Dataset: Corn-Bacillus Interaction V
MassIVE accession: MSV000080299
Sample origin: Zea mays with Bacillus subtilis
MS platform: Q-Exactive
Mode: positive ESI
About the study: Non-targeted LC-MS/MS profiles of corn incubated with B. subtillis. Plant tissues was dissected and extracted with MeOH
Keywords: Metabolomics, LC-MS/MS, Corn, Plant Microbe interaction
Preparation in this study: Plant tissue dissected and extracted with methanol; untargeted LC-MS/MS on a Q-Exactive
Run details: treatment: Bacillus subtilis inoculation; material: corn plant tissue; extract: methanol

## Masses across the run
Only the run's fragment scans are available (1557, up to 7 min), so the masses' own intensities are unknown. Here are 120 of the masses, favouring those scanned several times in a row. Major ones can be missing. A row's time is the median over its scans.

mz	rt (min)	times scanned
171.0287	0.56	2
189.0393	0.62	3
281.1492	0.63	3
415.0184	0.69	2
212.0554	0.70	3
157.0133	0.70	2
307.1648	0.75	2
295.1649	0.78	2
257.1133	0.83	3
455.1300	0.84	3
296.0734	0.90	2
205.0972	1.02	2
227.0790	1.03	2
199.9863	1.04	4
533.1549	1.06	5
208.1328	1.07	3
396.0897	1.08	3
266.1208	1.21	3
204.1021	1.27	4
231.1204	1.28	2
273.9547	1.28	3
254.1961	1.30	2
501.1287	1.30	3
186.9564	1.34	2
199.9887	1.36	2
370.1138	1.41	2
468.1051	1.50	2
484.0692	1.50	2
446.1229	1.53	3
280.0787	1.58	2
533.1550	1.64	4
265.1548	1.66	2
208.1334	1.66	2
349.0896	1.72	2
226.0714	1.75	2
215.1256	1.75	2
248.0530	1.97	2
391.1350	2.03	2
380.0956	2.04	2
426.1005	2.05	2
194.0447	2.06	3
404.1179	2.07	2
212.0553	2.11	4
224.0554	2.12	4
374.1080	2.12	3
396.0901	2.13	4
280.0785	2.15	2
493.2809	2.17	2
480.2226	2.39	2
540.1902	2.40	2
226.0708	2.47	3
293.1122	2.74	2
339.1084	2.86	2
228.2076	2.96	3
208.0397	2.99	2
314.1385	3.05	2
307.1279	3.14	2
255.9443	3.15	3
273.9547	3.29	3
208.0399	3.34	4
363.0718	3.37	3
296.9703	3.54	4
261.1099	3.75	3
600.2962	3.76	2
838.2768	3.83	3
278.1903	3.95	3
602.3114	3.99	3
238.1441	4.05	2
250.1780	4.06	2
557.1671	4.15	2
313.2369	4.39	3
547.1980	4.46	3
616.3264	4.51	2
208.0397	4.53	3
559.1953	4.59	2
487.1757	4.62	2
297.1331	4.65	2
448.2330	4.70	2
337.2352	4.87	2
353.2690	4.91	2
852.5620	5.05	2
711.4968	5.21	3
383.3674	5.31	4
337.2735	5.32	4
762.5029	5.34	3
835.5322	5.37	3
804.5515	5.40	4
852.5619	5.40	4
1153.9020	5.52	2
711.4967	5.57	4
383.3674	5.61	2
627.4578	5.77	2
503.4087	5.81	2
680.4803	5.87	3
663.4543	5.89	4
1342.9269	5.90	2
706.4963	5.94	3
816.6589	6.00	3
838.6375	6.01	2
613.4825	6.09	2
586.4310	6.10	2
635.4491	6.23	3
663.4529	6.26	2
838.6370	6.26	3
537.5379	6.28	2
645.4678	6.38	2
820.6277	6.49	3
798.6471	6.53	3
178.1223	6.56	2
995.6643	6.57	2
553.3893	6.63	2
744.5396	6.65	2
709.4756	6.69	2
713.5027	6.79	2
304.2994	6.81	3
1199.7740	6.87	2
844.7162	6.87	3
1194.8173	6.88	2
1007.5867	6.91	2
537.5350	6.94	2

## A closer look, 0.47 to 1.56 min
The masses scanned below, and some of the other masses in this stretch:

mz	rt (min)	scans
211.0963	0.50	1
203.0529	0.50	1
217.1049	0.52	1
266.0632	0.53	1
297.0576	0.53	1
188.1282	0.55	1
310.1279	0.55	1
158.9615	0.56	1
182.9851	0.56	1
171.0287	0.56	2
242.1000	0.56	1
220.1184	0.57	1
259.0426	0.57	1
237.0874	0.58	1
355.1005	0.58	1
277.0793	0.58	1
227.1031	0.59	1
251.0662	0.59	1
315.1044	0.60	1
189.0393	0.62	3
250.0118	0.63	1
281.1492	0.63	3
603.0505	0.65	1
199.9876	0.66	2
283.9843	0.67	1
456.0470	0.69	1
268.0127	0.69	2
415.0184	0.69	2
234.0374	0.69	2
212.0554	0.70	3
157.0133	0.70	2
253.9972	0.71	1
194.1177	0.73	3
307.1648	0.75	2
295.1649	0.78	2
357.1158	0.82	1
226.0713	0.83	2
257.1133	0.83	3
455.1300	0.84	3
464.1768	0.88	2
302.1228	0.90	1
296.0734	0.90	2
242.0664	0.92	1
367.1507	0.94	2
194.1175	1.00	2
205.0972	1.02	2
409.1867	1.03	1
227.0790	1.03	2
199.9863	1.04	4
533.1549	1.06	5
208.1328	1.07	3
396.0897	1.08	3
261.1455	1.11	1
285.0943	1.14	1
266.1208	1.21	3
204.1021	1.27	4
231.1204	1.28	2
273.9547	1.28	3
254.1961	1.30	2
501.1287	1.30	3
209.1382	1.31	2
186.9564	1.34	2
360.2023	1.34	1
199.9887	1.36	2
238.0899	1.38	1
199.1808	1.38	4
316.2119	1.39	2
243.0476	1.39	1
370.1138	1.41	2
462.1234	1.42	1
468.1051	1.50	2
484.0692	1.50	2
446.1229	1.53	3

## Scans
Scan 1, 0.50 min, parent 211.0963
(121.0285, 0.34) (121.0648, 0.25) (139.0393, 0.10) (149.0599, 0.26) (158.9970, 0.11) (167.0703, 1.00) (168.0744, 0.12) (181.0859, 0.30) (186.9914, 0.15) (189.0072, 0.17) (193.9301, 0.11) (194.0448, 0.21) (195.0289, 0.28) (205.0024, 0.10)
The ion is C11H15O4+.
Peak assignments:
121.0285 = C7H5O2+ loss of C4H10O2
121.0648 = C8H9O+ loss of C3H6O3
139.0393 = C7H7O3+ loss of C4H8O
149.0599 = C9H9O2+ loss of C2H6O2
167.0703 = C9H11O3+ loss of C2H4O
181.0859 = C10H13O3+ loss of CH2O

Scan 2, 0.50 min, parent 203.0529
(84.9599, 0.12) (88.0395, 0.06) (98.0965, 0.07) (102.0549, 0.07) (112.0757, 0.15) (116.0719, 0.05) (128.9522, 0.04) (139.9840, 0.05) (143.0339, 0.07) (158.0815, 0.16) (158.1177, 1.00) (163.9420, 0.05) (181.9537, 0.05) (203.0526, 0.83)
Best ion formula, uncertain: C6H12NaO6+. This scan alone may not settle the call. Some main peaks are unassigned, so the spectrum may be mixed.

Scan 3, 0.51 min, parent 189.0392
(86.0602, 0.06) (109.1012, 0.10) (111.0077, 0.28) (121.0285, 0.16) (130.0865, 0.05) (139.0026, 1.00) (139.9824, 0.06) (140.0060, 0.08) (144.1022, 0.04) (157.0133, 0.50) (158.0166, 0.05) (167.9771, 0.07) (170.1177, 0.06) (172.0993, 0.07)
Ion C7H9O6+, likely [M+H]+ of C7H8O6; structure open.
Structure candidates for C7H8O6 [M+H]+, most likely first:
2-(methoxycarbonylmethyl)but-2-enedioic acid, COC(=O)CC(=CC(=O)O)C(=O)O (0.21)
3-(methoxycarbonyl)pent-2-enedioic acid, COC(=O)C(=CC(=O)O)CC(=O)O (0.10)
none of these (0.69)
Peak assignments:
111.0077 = C5H3O3+ loss of C2H6O3
157.0133 = C6H5O5+ loss of CH4O

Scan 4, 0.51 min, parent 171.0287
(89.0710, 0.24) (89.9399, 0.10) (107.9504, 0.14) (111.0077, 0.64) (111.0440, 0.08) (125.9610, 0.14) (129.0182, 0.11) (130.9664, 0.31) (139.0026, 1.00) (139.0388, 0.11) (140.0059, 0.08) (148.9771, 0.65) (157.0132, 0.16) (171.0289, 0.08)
Comes out with scan 3, and together they fit one molecule, C7H8O6, as [M+H]+ there and [M+H-H2O]+ here. So this ion is probably C7H7O5+.
Structure candidates for C7H6O5 [M+H]+, most likely first:
methyl 2-(2,5-dioxofuran-3-yl)acetate, COC(=O)CC1=CC(=O)OC1=O (0.35)
none of these (0.65)
Peak assignments:
111.0077 = C5H3O3+ loss of C2H4O2
129.0182 = C5H5O4+ loss of C2H2O
157.0132 = C6H5O5+ loss of CH2
171.0289 = precursor

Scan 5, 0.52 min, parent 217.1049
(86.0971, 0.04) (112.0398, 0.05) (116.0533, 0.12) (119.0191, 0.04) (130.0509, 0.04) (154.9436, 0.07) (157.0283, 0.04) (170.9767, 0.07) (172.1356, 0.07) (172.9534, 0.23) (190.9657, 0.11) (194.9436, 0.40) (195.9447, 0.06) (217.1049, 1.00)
Likely inorganic or metal-containing ion. This scan alone may not settle the call.

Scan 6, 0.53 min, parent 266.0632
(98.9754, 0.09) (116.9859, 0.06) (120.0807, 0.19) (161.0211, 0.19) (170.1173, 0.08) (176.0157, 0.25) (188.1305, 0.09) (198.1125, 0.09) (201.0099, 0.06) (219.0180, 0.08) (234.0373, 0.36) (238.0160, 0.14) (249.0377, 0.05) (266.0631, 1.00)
The ion is C10H13NNaO6+. Another ion of the same compound would help confirm this.

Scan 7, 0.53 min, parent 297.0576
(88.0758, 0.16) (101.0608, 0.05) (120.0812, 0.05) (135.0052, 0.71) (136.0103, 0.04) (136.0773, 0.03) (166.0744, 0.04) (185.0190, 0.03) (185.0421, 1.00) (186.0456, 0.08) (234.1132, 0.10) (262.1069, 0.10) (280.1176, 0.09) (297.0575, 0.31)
Ion C11H14NaO8+, likely [M+Na]+ of C11H14O8; structure open. This scan alone may not settle the call.
Structure candidates for C11H14O8 [M+Na]+, most likely first:
Erigeroside, O=c1ccocc1OC1OC(CO)C(O)C(O)C1O (0.10)
O=C(OC1OC(CO)C(O)C(O)C1O)c1ccco1 (in silico) (0.05)
none of these (0.85)
Peak assignments:
135.0052 = C5H4NaO3+ loss of C6H10O5
185.0421 = C6H10NaO5+ loss of C5H4O3
297.0575 = precursor

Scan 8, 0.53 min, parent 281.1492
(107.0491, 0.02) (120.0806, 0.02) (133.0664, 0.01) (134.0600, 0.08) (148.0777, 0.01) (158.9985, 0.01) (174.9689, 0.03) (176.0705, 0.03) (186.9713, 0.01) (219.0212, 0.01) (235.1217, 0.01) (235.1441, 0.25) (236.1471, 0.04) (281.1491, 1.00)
Best ion formula, uncertain: C14H21N2O4+.
Structure candidates for C14H20N2O4 [M+H]+, most likely first:
CCC(C)C(N=Cc1c(CO)cnc(C)c1O)C(=O)O (0.17)
Val-Tyr, CC(C)C(N)C(=O)NC(Cc1ccc(O)cc1)C(=O)O (0.03)
none of these (0.80)
Peak assignments:
107.0491 = C7H7O+ loss of C7H14N2O3
120.0806 = C8H10N+ loss of C6H11NO4
134.0600 = C8H8NO+ loss of C6H13NO3
176.0705 = C10H10NO2+ loss of C4H11NO2
235.1441 = C13H19N2O2+ loss of CH2O2
281.1491 = precursor

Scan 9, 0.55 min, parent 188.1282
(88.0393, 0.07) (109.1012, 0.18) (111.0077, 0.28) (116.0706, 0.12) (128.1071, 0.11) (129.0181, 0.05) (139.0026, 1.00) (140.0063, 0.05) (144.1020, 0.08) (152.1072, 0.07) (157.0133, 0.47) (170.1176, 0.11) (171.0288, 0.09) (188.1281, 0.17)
Best ion formula, uncertain: C9H18NO3+. Some main peaks are unassigned, so the spectrum may be mixed.

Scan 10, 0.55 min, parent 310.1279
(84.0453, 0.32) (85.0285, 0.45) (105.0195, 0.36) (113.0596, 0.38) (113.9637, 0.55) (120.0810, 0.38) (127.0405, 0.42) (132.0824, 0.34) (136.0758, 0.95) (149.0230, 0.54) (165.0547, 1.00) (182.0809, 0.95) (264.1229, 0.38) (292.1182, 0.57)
Best ion formula, uncertain: C15H20NO6+. This scan alone may not settle the call.
Peak assignments:
84.0453 = C4H6NO+
85.0285 = C4H5O2+
113.0596 = C6H9O2+ loss of C9H11NO4
120.0810 = C8H10N+ loss of C7H10O6
136.0758 = C8H10NO+ loss of C7H10O5
149.0230 = C8H5O3+ loss of C7H15NO3
165.0547 = C9H9O3+ loss of C6H11NO3
182.0809 = C9H12NO3+ loss of C6H8O3
264.1229 = C14H18NO4+ loss of CH2O2
292.1182 = C15H18NO5+ loss of H2O

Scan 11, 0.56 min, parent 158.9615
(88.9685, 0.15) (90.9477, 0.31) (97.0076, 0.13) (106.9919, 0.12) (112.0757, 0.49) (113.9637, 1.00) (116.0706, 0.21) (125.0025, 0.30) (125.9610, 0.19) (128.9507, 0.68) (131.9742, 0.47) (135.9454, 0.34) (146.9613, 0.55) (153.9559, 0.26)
Likely salt cluster ion.

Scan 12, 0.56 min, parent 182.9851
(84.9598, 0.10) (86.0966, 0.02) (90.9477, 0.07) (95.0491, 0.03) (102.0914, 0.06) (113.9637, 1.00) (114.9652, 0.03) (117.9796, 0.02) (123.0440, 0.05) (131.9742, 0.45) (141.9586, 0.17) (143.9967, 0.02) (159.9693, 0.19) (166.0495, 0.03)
Likely inorganic or metal-containing ion.

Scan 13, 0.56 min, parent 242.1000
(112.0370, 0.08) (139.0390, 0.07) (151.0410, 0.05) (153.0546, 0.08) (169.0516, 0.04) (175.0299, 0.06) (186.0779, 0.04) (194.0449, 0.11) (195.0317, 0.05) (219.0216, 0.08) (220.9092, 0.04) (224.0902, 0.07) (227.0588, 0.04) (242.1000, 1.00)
The ion is C9H17NNaO5+.

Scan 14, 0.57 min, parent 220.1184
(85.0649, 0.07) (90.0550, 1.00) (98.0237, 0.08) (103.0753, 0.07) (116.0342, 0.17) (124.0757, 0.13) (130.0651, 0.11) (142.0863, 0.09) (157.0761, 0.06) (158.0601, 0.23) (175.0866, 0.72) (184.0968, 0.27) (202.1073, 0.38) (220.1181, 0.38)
[M+H]+ of C9H17NO5: pantothenic acid, CC(C)(CO)C(O)C(=O)NCCC(=O)O.
Structure candidates for C9H17NO5 [M+H]+, most likely first:
pantothenic acid, CC(C)(CO)C(O)C(=O)NCCC(=O)O (0.94)
none of these (0.06)
Peak assignments:
85.0649 = C5H9O+ loss of C4H9NO4
90.0550 = C3H8NO2+ loss of C6H10O3
98.0237 = C4H4NO2+
103.0753 = C5H11O2+ from *C(O)C(C)(C)CO
116.0342 = C4H6NO3+ from *C(=O)NCCC(=O)O
124.0757 = C7H10NO+
130.0651 = C9H8N+
142.0863 = C7H12NO2+ loss of C2H6O3
184.0968 = C9H14NO3+ loss of 2 H2O
202.1073 = C9H16NO4+ loss of H2O
220.1181 = precursor

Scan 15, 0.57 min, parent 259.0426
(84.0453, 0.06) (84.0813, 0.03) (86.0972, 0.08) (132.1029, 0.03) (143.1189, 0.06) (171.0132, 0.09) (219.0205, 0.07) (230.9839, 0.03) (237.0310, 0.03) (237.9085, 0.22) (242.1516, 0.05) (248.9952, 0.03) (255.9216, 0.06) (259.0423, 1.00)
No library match. No confident formula.

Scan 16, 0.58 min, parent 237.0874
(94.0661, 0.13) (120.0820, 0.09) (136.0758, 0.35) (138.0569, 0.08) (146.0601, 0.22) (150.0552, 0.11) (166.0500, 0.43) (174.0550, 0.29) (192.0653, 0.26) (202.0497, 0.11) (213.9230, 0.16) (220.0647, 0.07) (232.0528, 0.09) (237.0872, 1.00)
Tentatively Formylkynurenine, NC(CC(=O)c1ccccc1NC=O)C(=O)O or a related isomer (C11H12N2O4, [M+H]+).
Structure candidates for C11H12N2O4 [M+H]+, most likely first:
Formylkynurenine, NC(CC(=O)c1ccccc1NC=O)C(=O)O (0.33)
none of these (0.67)
Peak assignments:
94.0661 = C6H8N+ loss of C5H5NO4
136.0758 = C8H10NO+ loss of C3H3NO3
146.0601 = C9H8NO+ loss of C2H5NO3
150.0552 = C8H8NO2+ loss of C3H5NO2
166.0500 = C8H8NO3+ loss of C3H5NO
174.0550 = C10H8NO2+ loss of CH5NO2
192.0653 = C10H10NO3+ loss of CH3NO
202.0497 = C11H8NO3+ loss of H2O + NH3
237.0872 = precursor

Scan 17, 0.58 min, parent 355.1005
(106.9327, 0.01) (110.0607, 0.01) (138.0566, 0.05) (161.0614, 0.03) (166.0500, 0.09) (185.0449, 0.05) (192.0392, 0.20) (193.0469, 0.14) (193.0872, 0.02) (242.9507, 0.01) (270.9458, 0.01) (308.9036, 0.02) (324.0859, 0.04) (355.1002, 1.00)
Tentatively Leonuriside A, COc1cc(O)cc(OC)c1OC1OC(CO)C(O)C(O)C1O or a related isomer (C14H20O9, [M+Na]+). Class: Organooxygen compounds.
Structure candidates for C14H20O9 [M+Na]+, most likely first:
Leonuriside A, COc1cc(O)cc(OC)c1OC1OC(CO)C(O)C(O)C1O (0.18)
Koaburaside, COc1cc(OC2OC(CO)C(O)C(O)C2O)cc(OC)c1O (0.08)
none of these (0.74)
Peak assignments:
185.0449 = C8H9O5+ loss of C6H11NaO4
192.0392 = C8H9NaO4+•
193.0469 = C8H10NaO4+ loss of C6H10O5
355.1002 = precursor

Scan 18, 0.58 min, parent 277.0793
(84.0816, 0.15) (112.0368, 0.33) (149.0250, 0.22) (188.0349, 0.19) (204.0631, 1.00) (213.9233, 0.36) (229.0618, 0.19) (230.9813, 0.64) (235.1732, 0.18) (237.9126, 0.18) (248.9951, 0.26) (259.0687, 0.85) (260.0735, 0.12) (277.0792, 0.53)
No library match. No confident formula. Precursor loses H2O to 259.0687.

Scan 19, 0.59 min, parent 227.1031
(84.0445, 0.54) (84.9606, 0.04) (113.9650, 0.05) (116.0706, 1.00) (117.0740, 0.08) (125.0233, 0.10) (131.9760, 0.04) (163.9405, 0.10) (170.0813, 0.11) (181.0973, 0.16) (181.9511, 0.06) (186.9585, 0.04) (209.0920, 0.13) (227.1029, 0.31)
Tentatively PyroGlu-Pro, O=C1CCC(C(=O)N2CCCC2C(=O)O)N1 or a related isomer (C10H14N2O4, [M+H]+).
Structure candidates for C10H14N2O4 [M+H]+, most likely first:
PyroGlu-Pro, O=C1CCC(C(=O)N2CCCC2C(=O)O)N1 (0.20)
CC1=NC(C(=O)N2CCCC2C(=O)O)CO1 (0.05)
none of these (0.75)
Peak assignments:
84.0445 = C4H6NO+ loss of C6H9NO3
116.0706 = C5H10NO2+ loss of C5H5NO2
125.0233 = C6H5O3+ loss of C4H10N2O
170.0813 = C8H12NO3+ loss of C2H3NO
181.0973 = C9H13N2O2+ loss of CH2O2
209.0920 = C10H13N2O3+ loss of H2O
227.1029 = precursor

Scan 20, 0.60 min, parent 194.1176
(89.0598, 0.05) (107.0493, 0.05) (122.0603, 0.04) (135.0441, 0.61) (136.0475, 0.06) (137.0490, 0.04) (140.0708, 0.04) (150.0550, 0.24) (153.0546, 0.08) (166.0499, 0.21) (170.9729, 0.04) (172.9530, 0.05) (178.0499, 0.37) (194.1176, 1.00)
The ion is C11H16NO2+.
Peak assignments:
107.0493 = C7H7O+ loss of C4H9NO
122.0603 = C7H8NO+ loss of C4H8O
135.0441 = C8H7O2+ loss of C3H9N
140.0708 = C7H10NO2+ loss of C4H6
150.0550 = C8H8NO2+ loss of C3H8
194.1176 = precursor

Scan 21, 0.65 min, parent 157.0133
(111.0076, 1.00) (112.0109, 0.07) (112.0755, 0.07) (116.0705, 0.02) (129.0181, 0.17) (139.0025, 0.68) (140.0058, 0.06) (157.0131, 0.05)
The ion is C6H5O5+.
Peak assignments:
111.0076 = C5H3O3+ loss of CH2O2
129.0181 = C5H5O4+ loss of CO
157.0131 = precursor

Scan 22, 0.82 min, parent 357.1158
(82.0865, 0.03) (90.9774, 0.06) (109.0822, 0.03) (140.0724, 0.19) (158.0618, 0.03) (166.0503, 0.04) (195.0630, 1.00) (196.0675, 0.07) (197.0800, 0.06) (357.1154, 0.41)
Ion C14H22NaO9+, likely [M+Na]+ of C14H22O9; structure open.
Peak assignments:
195.0630 = C8H12NaO4+ loss of C6H10O5
197.0800 = C10H13O4+ loss of C4H9NaO5
357.1154 = precursor

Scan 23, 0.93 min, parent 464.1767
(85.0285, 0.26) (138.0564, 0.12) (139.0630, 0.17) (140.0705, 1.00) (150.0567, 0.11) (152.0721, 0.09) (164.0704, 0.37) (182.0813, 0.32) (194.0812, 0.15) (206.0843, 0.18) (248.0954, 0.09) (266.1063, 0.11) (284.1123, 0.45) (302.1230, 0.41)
Ion C19H30NO12+, likely [M+H]+ of C19H29NO12; structure open.
Peak assignments:
85.0285 = C4H5O2+
139.0630 = C7H9NO2+•
140.0705 = C7H10NO2+
164.0704 = C9H10NO2+
182.0813 = C9H12NO3+
194.0812 = C10H12NO3+
284.1123 = C13H18NO6+ loss of C6H12O6
302.1230 = C13H20NO7+ loss of C6H10O5

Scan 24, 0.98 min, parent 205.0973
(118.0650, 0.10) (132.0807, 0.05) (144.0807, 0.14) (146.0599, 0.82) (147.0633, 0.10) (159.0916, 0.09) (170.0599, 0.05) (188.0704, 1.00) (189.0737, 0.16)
C11H12N2O2, seen as [M+H]+. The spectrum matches Tryptophan, NC(Cc1c[nH]c2ccccc12)C(=O)O (MSI level 2). The spectrum does not separate it from O=C(O)CNCc1c[nH]c2ccccc12.
Peak assignments:
118.0650 = C8H8N+ loss of C3H5NO2
132.0807 = C9H10N+ loss of C2H3NO2
144.0807 = C10H10N+ loss of CH3NO2
146.0599 = C9H8NO+ loss of C2H5NO
159.0916 = C10H11N2+ loss of CH2O2
170.0599 = C11H8NO+ loss of H2O + NH3
188.0704 = C11H10NO2+ loss of NH3

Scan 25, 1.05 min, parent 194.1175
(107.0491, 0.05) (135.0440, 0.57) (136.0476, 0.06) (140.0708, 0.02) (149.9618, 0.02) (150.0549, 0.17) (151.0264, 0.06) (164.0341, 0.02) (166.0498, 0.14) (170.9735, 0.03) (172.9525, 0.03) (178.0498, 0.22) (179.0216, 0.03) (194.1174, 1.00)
The ion is C11H16NO2+.
Peak assignments:
107.0491 = C7H7O+ loss of C4H9NO
135.0440 = C8H7O2+ loss of C3H9N
140.0708 = C7H10NO2+ loss of C4H6
150.0549 = C8H8NO2+ loss of C3H8
194.1174 = precursor

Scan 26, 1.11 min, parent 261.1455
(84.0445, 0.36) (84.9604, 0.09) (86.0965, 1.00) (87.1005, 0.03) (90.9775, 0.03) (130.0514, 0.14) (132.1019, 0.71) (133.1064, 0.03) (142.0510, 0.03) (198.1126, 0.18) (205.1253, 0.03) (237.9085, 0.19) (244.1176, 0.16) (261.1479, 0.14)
[M+H]+ of gamma-Glutamylleucine (C11H20N2O5); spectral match. CC(C)CC(NC(=O)CCC(N)C(=O)O)C(=O)O Stereochemistry is not determined.
Peak assignments:
84.0445 = C4H6NO+ loss of C7H15NO4
86.0965 = C5H12N+ loss of C6H9NO5
132.1019 = C6H14NO2+ loss of C5H7NO3
198.1126 = C10H16NO3+ loss of CH5NO2
244.1176 = C11H18NO5+ loss of NH3

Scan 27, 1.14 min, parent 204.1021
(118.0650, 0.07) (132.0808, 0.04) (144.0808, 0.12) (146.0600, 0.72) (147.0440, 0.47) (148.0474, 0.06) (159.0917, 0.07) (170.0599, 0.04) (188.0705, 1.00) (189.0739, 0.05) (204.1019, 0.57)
The ion is C12H14NO2+.
Peak assignments:
118.0650 = C8H8N+ loss of C4H6O2
144.0808 = C10H10N+ loss of C2H4O2
146.0600 = C9H8NO+ loss of C3H6O
147.0440 = C9H7O2+ loss of C3H7N
170.0599 = C11H8NO+
188.0705 = C11H10NO2+ loss of CH4
204.1019 = precursor

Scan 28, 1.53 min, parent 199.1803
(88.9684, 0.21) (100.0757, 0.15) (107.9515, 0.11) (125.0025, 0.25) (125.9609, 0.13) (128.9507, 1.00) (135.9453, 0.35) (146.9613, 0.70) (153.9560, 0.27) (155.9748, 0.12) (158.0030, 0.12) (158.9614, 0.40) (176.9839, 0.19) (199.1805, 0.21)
Best ion formula, uncertain: C11H23N2O+. This spectrum alone may not be enough to confirm it. Some main peaks are unassigned, so the spectrum may be mixed.

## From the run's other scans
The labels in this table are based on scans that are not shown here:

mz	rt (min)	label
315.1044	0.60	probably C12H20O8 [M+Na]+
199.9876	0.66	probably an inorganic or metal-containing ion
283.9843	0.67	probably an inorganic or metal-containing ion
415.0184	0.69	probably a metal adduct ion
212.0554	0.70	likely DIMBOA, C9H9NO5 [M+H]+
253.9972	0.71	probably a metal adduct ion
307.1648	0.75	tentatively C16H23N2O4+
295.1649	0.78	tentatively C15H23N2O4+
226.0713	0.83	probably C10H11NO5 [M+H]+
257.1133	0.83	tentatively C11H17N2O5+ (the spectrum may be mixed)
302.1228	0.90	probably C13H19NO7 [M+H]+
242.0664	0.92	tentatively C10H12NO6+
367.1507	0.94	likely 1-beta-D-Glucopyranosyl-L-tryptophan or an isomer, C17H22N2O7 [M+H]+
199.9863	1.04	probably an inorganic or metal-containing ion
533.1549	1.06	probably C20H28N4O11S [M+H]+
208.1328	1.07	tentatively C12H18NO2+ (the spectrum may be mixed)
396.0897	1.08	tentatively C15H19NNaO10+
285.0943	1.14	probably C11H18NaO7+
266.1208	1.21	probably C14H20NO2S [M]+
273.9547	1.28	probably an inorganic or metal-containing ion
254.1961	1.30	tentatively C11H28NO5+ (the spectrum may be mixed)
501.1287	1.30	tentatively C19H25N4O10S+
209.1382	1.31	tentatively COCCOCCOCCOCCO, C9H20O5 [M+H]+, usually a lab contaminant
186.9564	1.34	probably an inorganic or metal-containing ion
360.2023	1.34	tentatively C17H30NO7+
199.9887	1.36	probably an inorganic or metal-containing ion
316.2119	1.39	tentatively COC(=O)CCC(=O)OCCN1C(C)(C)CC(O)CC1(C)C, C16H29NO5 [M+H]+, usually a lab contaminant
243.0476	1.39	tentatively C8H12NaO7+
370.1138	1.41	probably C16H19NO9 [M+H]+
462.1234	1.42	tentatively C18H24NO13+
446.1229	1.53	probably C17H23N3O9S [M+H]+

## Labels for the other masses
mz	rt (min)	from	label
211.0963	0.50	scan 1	C11H15O4+
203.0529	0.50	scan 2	tentatively C6H12NaO6+ (the spectrum may be mixed)
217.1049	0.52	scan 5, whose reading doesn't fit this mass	unknown
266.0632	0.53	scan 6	probably C10H13NNaO6+
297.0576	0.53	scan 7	probably C11H14O8 [M+Na]+
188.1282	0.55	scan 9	tentatively C9H18NO3+ (the spectrum may be mixed)
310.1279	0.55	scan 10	tentatively C15H20NO6+
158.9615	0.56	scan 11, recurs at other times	probably a salt cluster ion (perhaps background, or a peak's tail)
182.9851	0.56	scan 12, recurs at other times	probably an inorganic or metal-containing ion (perhaps background, or a peak's tail)
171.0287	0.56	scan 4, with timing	probably [M+H-H2O]+ of the molecule that gives 189.0393 (C7H8O6)
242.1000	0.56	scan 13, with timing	probably [M+Na]+ of the molecule that gives 220.1184 (pantothenic acid)
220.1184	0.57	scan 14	pantothenic acid, C9H17NO5 [M+H]+
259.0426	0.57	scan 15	unknown
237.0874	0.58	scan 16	tentatively Formylkynurenine or an isomer, C11H12N2O4 [M+H]+
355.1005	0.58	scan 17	tentatively Leonuriside A or an isomer, C14H20O9 [M+Na]+
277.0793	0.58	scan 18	unknown
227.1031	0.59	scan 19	tentatively PyroGlu-Pro or an isomer, C10H14N2O4 [M+H]+
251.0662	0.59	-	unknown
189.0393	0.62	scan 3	probably C7H8O6 [M+H]+
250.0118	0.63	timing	probably [M+K]+ of the molecule that gives 212.0554 (likely DIMBOA)
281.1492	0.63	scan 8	tentatively C14H21N2O4+
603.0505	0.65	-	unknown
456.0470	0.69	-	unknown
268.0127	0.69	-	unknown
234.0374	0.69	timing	probably [M+Na]+ of the molecule that gives 212.0554 (likely DIMBOA)
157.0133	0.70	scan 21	C6H5O5+
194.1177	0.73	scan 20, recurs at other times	C11H16NO2+ (perhaps background, or a peak's tail)
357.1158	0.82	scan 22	probably C14H22O9 [M+Na]+
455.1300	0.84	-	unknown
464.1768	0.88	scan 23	probably C19H29NO12 [M+H]+
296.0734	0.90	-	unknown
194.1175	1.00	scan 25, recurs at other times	C11H16NO2+ (perhaps background, or a peak's tail)
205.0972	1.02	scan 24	putatively Tryptophan or an isomer, C11H12N2O2 [M+H]+
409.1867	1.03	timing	probably [2M+H]+ of the molecule that gives 205.0972 (putatively Tryptophan or an isomer)
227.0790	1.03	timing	probably [M+Na]+ of the molecule that gives 205.0972 (putatively Tryptophan or an isomer)
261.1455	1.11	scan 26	putatively gamma-Glutamylleucine or an isomer, C11H20N2O5 [M+H]+
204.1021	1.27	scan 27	C12H14NO2+
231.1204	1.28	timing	probably [M+Na]+ of the molecule that gives 209.1382 (tentatively COCCOCCOCCOCCO), usually a lab contaminant
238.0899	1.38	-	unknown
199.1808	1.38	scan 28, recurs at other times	tentatively C11H23N2O+ (the spectrum may be mixed) (perhaps background, or a peak's tail)
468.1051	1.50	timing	probably [M+Na]+ of the molecule that gives 446.1229 (C17H23N3O9S)
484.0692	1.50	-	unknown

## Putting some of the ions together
- At 0.57 min, 2 masses probably come from one molecule, pantothenic acid (C9H17NO5): 220.1184 [M+H]+ and 242.1000 [M+Na]+.
- At 0.62 min, 2 masses probably come from one molecule, C7H8O6: 189.0393 [M+H]+ and 171.0287 [M+H-H2O]+.
- At 0.70 min, 3 masses probably come from one molecule, likely DIMBOA (C9H9NO5): 212.0554 [M+H]+, 234.0374 [M+Na]+ and 250.0118 [M+K]+.
- At 1.02 min, 3 masses probably come from one molecule, putatively Tryptophan or an isomer (C11H12N2O2): 205.0972 [M+H]+, 227.0790 [M+Na]+ and 409.1867 [2M+H]+.
- At 1.31 min, 2 masses probably come from one molecule, tentatively COCCOCCOCCOCCO (C9H20O5), usually a lab contaminant: 209.1382 [M+H]+ and 231.1204 [M+Na]+.
- At 1.53 min, 2 masses probably come from one molecule, C17H23N3O9S: 446.1229 [M+H]+ and 468.1051 [M+Na]+.